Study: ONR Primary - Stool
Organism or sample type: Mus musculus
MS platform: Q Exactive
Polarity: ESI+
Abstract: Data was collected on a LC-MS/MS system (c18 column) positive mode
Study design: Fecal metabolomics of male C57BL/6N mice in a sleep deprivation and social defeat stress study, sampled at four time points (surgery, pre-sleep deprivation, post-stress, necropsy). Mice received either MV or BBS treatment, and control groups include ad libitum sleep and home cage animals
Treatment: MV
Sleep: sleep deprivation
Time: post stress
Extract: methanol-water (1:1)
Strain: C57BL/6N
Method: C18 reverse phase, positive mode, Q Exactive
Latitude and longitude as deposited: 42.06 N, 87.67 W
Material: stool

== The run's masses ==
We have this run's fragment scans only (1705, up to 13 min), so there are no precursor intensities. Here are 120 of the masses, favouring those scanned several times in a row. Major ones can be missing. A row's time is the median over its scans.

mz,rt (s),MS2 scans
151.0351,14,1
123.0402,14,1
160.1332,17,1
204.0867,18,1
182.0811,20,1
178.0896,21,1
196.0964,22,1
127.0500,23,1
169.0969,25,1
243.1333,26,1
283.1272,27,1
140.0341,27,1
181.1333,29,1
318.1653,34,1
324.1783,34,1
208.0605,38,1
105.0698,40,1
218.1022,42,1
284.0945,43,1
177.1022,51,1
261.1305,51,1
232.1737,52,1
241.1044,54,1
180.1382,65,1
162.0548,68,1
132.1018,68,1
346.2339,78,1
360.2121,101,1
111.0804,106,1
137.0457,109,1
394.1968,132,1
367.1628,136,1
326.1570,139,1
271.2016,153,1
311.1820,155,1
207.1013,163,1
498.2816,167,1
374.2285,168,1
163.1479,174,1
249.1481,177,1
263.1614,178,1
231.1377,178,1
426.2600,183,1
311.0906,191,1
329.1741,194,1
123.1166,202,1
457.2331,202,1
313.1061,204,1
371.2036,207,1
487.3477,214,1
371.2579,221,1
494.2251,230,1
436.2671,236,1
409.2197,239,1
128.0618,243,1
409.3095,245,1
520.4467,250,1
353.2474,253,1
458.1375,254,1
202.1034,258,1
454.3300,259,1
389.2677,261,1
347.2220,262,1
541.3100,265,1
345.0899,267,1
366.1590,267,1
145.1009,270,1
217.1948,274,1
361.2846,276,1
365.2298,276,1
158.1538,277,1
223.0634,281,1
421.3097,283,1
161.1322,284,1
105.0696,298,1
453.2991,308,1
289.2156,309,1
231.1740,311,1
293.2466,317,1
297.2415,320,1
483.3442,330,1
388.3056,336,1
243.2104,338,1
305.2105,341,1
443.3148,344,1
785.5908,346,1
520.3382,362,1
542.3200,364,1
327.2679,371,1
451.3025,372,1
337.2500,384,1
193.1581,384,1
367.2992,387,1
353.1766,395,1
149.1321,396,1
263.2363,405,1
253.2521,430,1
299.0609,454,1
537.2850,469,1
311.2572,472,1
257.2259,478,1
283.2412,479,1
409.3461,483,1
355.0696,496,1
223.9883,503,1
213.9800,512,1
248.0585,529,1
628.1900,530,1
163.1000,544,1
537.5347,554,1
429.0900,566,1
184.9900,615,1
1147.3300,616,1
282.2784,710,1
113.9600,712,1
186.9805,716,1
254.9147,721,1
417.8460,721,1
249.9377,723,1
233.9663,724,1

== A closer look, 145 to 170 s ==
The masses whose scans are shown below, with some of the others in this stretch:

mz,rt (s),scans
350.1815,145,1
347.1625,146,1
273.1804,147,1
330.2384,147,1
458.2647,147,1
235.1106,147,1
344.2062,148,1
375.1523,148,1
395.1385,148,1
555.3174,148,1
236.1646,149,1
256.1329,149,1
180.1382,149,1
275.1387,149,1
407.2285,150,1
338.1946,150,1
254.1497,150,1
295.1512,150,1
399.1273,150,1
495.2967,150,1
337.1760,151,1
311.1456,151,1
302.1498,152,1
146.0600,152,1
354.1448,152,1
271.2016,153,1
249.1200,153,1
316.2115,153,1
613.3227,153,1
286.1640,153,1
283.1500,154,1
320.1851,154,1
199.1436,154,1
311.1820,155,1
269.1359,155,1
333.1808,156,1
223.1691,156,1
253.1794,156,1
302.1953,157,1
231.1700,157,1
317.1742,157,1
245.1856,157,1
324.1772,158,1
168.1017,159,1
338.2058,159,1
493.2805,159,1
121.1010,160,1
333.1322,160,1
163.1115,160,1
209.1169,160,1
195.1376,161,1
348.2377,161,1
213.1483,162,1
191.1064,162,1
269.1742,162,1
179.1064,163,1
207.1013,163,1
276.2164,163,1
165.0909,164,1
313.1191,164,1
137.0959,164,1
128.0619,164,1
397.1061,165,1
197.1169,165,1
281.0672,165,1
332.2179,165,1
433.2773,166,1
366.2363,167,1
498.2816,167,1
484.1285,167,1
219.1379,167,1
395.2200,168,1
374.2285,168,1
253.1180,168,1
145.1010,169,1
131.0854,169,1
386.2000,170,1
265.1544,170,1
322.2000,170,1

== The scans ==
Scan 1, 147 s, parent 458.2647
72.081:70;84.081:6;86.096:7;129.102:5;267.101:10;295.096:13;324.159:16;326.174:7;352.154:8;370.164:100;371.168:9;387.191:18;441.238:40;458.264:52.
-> Mass differences fit NH3 to 441.238. C25H36N3O5+; most likely C25H35N3O5 as [M+H]+. No structure assigned. A better scan would help confirm this. Confidence 0.71.

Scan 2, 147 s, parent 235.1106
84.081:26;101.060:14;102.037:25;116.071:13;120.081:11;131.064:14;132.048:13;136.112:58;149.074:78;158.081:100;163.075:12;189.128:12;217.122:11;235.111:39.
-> Best ion formula, uncertain: C9H19N2O3S+. Confidence 0.74.

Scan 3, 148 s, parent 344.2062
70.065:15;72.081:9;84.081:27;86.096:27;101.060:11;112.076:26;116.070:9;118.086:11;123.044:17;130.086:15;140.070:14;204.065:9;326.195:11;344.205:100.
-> Formula C17H29NO6 ([M+H]+), rings plus double bonds: 4. No structure assigned.

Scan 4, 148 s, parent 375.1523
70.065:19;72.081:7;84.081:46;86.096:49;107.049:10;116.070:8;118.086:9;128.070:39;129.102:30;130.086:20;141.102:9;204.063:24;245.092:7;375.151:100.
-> Small ions: 130.086 C6H12NO2+, 129.102 C6H13N2O+, 128.070 C6H10NO2+, 86.096 C5H12N+, 84.081 C5H10N+. Tentative formulas, best first: C17H24N2NaO6+ 0.14. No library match.

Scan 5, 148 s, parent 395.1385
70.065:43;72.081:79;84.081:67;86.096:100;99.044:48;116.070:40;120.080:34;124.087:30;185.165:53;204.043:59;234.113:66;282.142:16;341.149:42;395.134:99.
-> Small ions: 99.044 C5H7O2+, 86.096 C5H12N+, 84.081 C5H10N+, 72.081 C4H10N+, 70.065 C4H8N+. No formula scored well. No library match.

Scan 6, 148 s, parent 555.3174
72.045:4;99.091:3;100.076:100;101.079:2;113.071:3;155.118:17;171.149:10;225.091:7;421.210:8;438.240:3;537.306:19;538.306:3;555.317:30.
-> Mass differences fit H2O to 537.306. Best ion formula, uncertain: C30H43N4O6+. A better scan would help confirm this. Confidence 0.69.

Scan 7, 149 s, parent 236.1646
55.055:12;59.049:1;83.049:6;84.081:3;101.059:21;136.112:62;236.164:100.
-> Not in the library, but it fragments like 4-aminovaleric acid betaine (CC(CCC(=O)[O-])[N+](C)(C)C) offset by +76.0313 = +C6H4. Likely C14H21NO2, observed as [M+H]+. The link is tentative.

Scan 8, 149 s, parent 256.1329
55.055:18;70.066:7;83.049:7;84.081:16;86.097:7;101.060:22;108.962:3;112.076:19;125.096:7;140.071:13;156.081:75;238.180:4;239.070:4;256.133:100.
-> C16H18NO2+; most likely C16H18NO2 as [M]+. No structure assigned. Confidence 0.90. Likely class: Pyridines and derivatives.
Ranked candidates for C16H18NO2 [M]+: O=C(O)CCCC[n+]1ccc(-c2ccccc2)cc1 (in silico): 0.18; O=C(O)CCCC[n+]1cccc(-c2ccccc2)c1 (in silico): 0.03; other: 0.79

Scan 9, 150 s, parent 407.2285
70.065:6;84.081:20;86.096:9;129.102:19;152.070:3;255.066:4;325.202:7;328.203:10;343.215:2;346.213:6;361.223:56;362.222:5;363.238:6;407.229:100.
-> Mass differences fit CO2 to 363.238, CH2O2 to 361.223. Small ions: 129.102 C6H13N2O+, 86.096 C5H12N+, 84.081 C5H10N+, 70.065 C4H8N+. Tentative formulas, best first: C20H31N4O5+ 0.59. Top candidate: [M+H]+ of C20H30N4O5. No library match.

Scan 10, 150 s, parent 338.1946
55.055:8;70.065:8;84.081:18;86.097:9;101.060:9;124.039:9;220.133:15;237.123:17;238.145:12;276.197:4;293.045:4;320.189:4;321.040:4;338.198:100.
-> Best ion formula, uncertain: C18H28NO5+. A better scan would help confirm this. Confidence 0.68.
Ranked candidates for C18H27NO5 [M+H]+: Neosarranicine, CC=C(C)C(=O)OC1CCN2CCC(COC(=O)C(=CC)CO)C12: 0.14; 3,6-tigloyloxy-7-hydroxytropane, CC=C(C)C(=O)OC1CC2C(O)C(OC(=O)C(C)=CC)C(C1)N2C: 0.06; other: 0.80

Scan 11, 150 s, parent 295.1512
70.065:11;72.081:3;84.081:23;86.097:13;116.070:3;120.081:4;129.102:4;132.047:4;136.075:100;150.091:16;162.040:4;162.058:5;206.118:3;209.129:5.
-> Small ions: 150.091 C9H12NO+, 136.075 C8H10NO+, 86.097 C5H12N+, 84.081 C5H10N+, 70.065 C4H8N+. No formula scored well. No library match.

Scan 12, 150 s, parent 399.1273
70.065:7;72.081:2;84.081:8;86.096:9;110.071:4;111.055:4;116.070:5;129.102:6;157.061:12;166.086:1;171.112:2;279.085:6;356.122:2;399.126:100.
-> Mass differences fit HNCO to 356.122. [M+Na]+ of C17H20N4O6; best candidate, uncertain: Riboflavin, Cc1cc2nc3c(=O)[nH]c(=O)nc-3n(CC(O)C(O)C(O)CO)c2cc1C. Confidence 0.69.
Ranked candidates for C17H20N4O6 [M+Na]+: Riboflavin, Cc1cc2nc3c(=O)[nH]c(=O)nc-3n(CC(O)C(O)C(O)CO)c2cc1C: 0.69; other: 0.31

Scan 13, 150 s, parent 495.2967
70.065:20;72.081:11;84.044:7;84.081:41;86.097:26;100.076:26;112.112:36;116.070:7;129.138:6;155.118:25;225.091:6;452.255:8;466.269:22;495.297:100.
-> C28H39N4O4+; most likely C28H38N4O4 as [M+H]+. No structure assigned. Confidence 0.80.
Ranked candidates for C28H38N4O4 [M+H]+: O=C1CC2NCCCNCCCCN(CCCN1)C(=O)CCc1ccc(O)c(c1)Oc1ccc2cc1 (in silico): 0.17; other: 0.83

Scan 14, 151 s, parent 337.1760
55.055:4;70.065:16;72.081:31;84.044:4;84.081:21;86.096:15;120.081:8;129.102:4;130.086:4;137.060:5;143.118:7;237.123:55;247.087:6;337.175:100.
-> Best ion formula, uncertain: C17H25N2O5+. A better scan would help confirm this. Confidence 0.69.

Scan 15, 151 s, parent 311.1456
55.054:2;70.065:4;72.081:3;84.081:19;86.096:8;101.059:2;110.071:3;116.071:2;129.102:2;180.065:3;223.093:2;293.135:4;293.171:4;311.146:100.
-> Mass differences fit H2O to 293.135. Small ions: 110.071 C5H8N3+, 86.096 C5H12N+, 84.081 C5H10N+, 72.081 C4H10N+, 70.065 C4H8N+. Tentative formulas, best first: C12H19N6O4+ 0.87; C11H23N2O8+ 0.08. Top candidate: [M+H]+ of C12H18N6O4. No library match.

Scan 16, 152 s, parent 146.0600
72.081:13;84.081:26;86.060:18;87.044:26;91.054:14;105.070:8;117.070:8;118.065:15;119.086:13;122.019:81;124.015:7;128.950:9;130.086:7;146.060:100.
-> Mass differences fit CO to 118.065. Composition C9H8NO+; not identified further.

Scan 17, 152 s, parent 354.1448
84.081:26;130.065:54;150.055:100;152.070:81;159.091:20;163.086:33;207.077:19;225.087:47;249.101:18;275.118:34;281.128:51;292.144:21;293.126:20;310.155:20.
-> Mass differences fit CO2 to 310.155. C19H20N3O4+; most likely C19H19N3O4 as [M+H]+. No structure assigned. Confidence 0.86.
Ranked candidates for C19H19N3O4 [M+H]+: Cc1ncc(CO)c(C2NC(C(=O)O)Cc3c2[nH]c2ccccc32)c1O: 0.46; Cc1ncc(CO)c(C=NC(Cc2c[nH]c3ccccc23)C(=O)O)c1O: 0.09; O=C(O)C1=CC(=CC=NC(Cc2c[nH]c3ccccc23)C(=O)O)CCN1: 0.03; other: 0.42

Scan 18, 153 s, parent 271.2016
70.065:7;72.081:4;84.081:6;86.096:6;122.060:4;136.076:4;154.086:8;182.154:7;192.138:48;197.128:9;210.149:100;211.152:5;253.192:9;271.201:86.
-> Best ion formula, uncertain: C14H27N2O3+. Confidence 0.50.

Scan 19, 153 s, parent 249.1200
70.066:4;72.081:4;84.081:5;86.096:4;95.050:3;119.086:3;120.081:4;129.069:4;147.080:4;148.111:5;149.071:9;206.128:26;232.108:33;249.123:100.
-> Small ions: 148.111 C10H14N+, 86.096 C5H12N+, 84.081 C5H10N+, 72.081 C4H10N+, 70.066 C4H8N+. No formula scored well. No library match.

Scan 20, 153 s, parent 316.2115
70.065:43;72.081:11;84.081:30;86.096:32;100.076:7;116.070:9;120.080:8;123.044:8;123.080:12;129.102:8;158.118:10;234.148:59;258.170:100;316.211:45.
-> Composition C16H30NO5+; not identified further. A better scan would help confirm this. Confidence 0.90.

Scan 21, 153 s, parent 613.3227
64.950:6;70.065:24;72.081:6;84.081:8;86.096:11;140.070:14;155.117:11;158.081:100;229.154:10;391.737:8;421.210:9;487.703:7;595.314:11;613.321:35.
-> Mass differences fit H2O to 595.314. Small ions: 158.081 C7H12NO3+, 86.096 C5H12N+, 84.081 C5H10N+, 72.081 C4H10N+, 70.065 C4H8N+. Tentative formulas, best first: C38H43F2N2O3+ 0.76; C32H45N4O8+ 0.22. Top candidate: [M+H]+ of C38H42F2N2O3. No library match.

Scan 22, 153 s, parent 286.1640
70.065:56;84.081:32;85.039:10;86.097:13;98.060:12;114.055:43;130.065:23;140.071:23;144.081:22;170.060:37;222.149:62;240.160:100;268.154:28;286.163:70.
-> C14H24NO5+; most likely C14H23NO5 as [M+H]+. No structure assigned. Confidence 0.92.
Ranked candidates for C14H23NO5 [M+H]+: 1-(8-carboxyoctanoyl)pyrrolidine-2-carboxylic acid, O=C(O)CCCCCCCC(=O)N1CCCC1C(=O)O (in silico): 0.14; other: 0.86

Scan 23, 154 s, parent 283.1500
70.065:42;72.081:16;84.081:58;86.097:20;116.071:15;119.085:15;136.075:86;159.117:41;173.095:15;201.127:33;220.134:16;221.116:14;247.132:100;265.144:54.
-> Small ions: 159.117 C12H15+, 86.097 C5H12N+, 84.081 C5H10N+, 72.081 C4H10N+, 70.065 C4H8N+. No formula scored well. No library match.

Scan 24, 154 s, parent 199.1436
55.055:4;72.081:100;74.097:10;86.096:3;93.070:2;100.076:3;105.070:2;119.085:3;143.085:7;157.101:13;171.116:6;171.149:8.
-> Composition C10H19N2O2+; not identified further. Confidence 1.00.
Ranked candidates: 3,6-Diisopropylpiperazine-2,5-dione, CC(C)C1NC(=O)C(C(C)C)NC1=O as [M+H]+: 0.18; 3-propan-2-yl-6-propylpiperazine-2,5-dione, CCCC1NC(=O)C(C(C)C)NC1=O as [M+H]+: 0.04; Valylvaline, CC(C)C(N)C(=O)NC(C(=O)O)C(C)C as [M+H-H2O]+: 0.04; other: 0.74

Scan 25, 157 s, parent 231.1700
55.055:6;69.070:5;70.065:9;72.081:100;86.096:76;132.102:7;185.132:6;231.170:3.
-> Level 2: ValylIsoleucine | C11H22N2O3 | [M+H]+ | CCC(C)C(NC(=O)C(N)C(C)C)C(=O)O A positional isomer or stereoisomer could give the same spectrum.

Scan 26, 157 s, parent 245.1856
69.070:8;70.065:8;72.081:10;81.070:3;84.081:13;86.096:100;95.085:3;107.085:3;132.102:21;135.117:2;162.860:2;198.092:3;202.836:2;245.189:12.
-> C12H25N2O3+; most likely C12H24N2O3 as [M+H]+. No structure assigned. Confidence 0.94. Likely class: Carboxylic acids and derivatives.
Ranked candidates for C12H24N2O3 [M+H]+: Isoleucylisoleucine, CCC(C)C(N)C(=O)NC(C(=O)O)C(C)CC: 0.06; Leucylleucine, CC(C)CC(N)C(=O)NC(CC(C)C)C(=O)O: 0.05; H-Leu-Ile-OH, CCC(C)C(NC(=O)C(N)CC(C)C)C(=O)O: 0.05; H-Ile-Leu-OH, CCC(C)C(N)C(=O)NC(CC(C)C)C(=O)O: 0.04; other: 0.80

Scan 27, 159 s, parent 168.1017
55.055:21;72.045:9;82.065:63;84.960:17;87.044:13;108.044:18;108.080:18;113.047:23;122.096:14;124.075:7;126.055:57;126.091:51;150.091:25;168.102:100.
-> Composition C9H14NO2+; not identified further. Confidence 0.92.

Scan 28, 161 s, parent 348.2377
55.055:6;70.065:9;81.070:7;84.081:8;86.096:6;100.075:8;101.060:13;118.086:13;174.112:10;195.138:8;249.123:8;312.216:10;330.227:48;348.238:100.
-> C17H34NO6+; most likely C17H33NO6 as [M+H]+. No structure assigned. Confidence 0.83.

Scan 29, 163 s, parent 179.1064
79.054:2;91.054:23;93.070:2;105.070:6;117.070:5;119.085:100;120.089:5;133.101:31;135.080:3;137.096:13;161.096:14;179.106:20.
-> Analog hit: 3-hydroxy-4,6-nonadienoic acid | CCC=CC=CC(O)CC(=O)O | [M+H-H2O]+ | delta +26.0157 | +C2H2. Ion formula C11H15O2+. Reads as C2H2 more (two carbons and a double bond). The formula is firmer than the structure.

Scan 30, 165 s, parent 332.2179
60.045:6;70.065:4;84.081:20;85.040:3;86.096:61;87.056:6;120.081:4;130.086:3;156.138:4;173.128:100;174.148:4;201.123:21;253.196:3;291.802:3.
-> C15H30N3O5+; most likely C15H29N3O5 as [M+H]+. No structure assigned. Confidence 0.96.
Ranked candidates for C15H29N3O5 [M+H]+: Ser-Ile-Ile, CCC(C)C(NC(=O)C(NC(=O)C(N)CO)C(C)CC)C(=O)O: 0.16; Ser-Ile-Leu, CCC(C)C(NC(=O)C(N)CO)C(=O)NC(CC(C)C)C(=O)O: 0.10; Ser-Leu-Leu, CC(C)CC(NC(=O)C(CC(C)C)NC(=O)C(N)CO)C(=O)O: 0.04; Ser-Leu-Ile, CCC(C)C(NC(=O)C(CC(C)C)NC(=O)C(N)CO)C(=O)O: 0.04; other: 0.66

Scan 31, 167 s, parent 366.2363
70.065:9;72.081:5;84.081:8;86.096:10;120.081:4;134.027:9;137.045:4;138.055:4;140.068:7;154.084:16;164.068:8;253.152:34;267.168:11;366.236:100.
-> C17H33N3NaO4+; most likely C17H33N3O4 as [M+Na]+. No structure assigned. Confidence 0.91.

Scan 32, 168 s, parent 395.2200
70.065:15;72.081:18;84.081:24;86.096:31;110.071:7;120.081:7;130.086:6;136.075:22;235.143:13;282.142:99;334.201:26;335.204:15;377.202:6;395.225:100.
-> Small ions: 136.075 C8H10NO+, 86.096 C5H12N+, 84.081 C5H10N+, 72.081 C4H10N+, 70.065 C4H8N+. No formula scored well. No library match.

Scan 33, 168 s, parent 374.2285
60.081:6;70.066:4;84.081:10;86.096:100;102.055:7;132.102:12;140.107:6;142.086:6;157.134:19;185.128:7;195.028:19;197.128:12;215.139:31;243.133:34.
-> C17H32N3O6+; most likely C17H31N3O6 as [M+H]+. No structure assigned. Confidence 0.75.

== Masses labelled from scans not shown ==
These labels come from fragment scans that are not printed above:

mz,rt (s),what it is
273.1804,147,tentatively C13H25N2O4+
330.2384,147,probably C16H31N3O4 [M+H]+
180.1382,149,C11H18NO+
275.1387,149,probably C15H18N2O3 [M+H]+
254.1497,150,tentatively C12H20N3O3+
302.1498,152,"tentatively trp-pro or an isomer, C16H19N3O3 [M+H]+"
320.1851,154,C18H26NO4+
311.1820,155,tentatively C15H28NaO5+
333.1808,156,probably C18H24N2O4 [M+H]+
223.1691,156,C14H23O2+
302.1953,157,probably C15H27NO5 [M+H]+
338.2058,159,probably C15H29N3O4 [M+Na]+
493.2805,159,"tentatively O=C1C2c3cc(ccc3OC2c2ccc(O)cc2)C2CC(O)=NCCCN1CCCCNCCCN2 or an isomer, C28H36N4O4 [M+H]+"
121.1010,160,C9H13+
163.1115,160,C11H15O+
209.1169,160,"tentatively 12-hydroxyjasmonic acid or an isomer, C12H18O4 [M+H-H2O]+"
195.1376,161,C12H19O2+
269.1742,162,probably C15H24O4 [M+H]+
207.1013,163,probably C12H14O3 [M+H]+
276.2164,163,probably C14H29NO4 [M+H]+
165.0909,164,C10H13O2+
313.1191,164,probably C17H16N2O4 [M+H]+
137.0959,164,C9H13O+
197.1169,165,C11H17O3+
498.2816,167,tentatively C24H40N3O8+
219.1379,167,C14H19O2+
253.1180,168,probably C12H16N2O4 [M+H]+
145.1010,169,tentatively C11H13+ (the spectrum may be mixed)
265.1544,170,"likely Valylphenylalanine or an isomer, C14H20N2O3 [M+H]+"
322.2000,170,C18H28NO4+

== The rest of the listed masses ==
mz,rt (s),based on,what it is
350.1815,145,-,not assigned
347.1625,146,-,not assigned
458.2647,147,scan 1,probably C25H35N3O5 [M+H]+
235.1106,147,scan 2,tentatively C9H19N2O3S+
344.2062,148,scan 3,probably C17H29NO6 [M+H]+
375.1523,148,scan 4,not assigned
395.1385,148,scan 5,not assigned
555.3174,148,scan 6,tentatively C30H43N4O6+
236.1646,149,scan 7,probably C14H21NO2 [M+H]+
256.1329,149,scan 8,probably C16H18NO2 [M]+
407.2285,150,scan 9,not assigned
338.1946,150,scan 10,tentatively C18H28NO5+
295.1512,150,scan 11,not assigned
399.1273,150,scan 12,"tentatively Riboflavin, C17H20N4O6 [M+Na]+"
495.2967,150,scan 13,probably C28H38N4O4 [M+H]+
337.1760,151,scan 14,tentatively C17H25N2O5+
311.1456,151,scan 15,not assigned
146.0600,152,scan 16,probably C9H8NO+
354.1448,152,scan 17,probably C19H19N3O4 [M+H]+
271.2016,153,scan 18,tentatively C14H27N2O3+
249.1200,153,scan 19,not assigned
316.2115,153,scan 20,probably C16H30NO5+
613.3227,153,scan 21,not assigned
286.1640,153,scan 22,probably C14H23NO5 [M+H]+
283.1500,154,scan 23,not assigned
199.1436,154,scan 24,C10H19N2O2+
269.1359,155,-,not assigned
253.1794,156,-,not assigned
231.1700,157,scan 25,"putatively ValylIsoleucine or an isomer, C11H22N2O3 [M+H]+"
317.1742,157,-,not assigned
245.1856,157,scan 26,probably C12H24N2O3 [M+H]+
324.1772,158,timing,probably [M+Na]+ of the molecule that gives 302.1953 (C15H27NO5)
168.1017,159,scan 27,C9H14NO2+
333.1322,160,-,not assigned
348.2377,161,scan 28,probably C17H33NO6 [M+H]+
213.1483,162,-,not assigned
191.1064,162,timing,probably [M+H-2H2O]+ of the molecule that gives 209.1169 (tentatively 12-hydroxyjasmonic acid or an isomer)
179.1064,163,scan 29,C11H15O2+
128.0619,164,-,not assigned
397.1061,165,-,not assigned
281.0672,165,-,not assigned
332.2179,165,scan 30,probably C15H29N3O5 [M+H]+
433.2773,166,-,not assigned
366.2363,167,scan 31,probably C17H33N3O4 [M+Na]+
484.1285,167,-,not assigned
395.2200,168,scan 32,not assigned
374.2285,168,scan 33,probably C17H31N3O6 [M+H]+
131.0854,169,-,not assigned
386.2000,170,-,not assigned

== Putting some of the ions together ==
- At 157 s, 2 masses probably come from one molecule, C15H27NO5: 302.1953 [M+H]+ and 324.1772 [M+Na]+.
- At 160 s, 2 masses probably come from one molecule, tentatively 12-hydroxyjasmonic acid or an isomer (C12H18O4): 209.1169 [M+H-H2O]+ and 191.1064 [M+H-2H2O]+.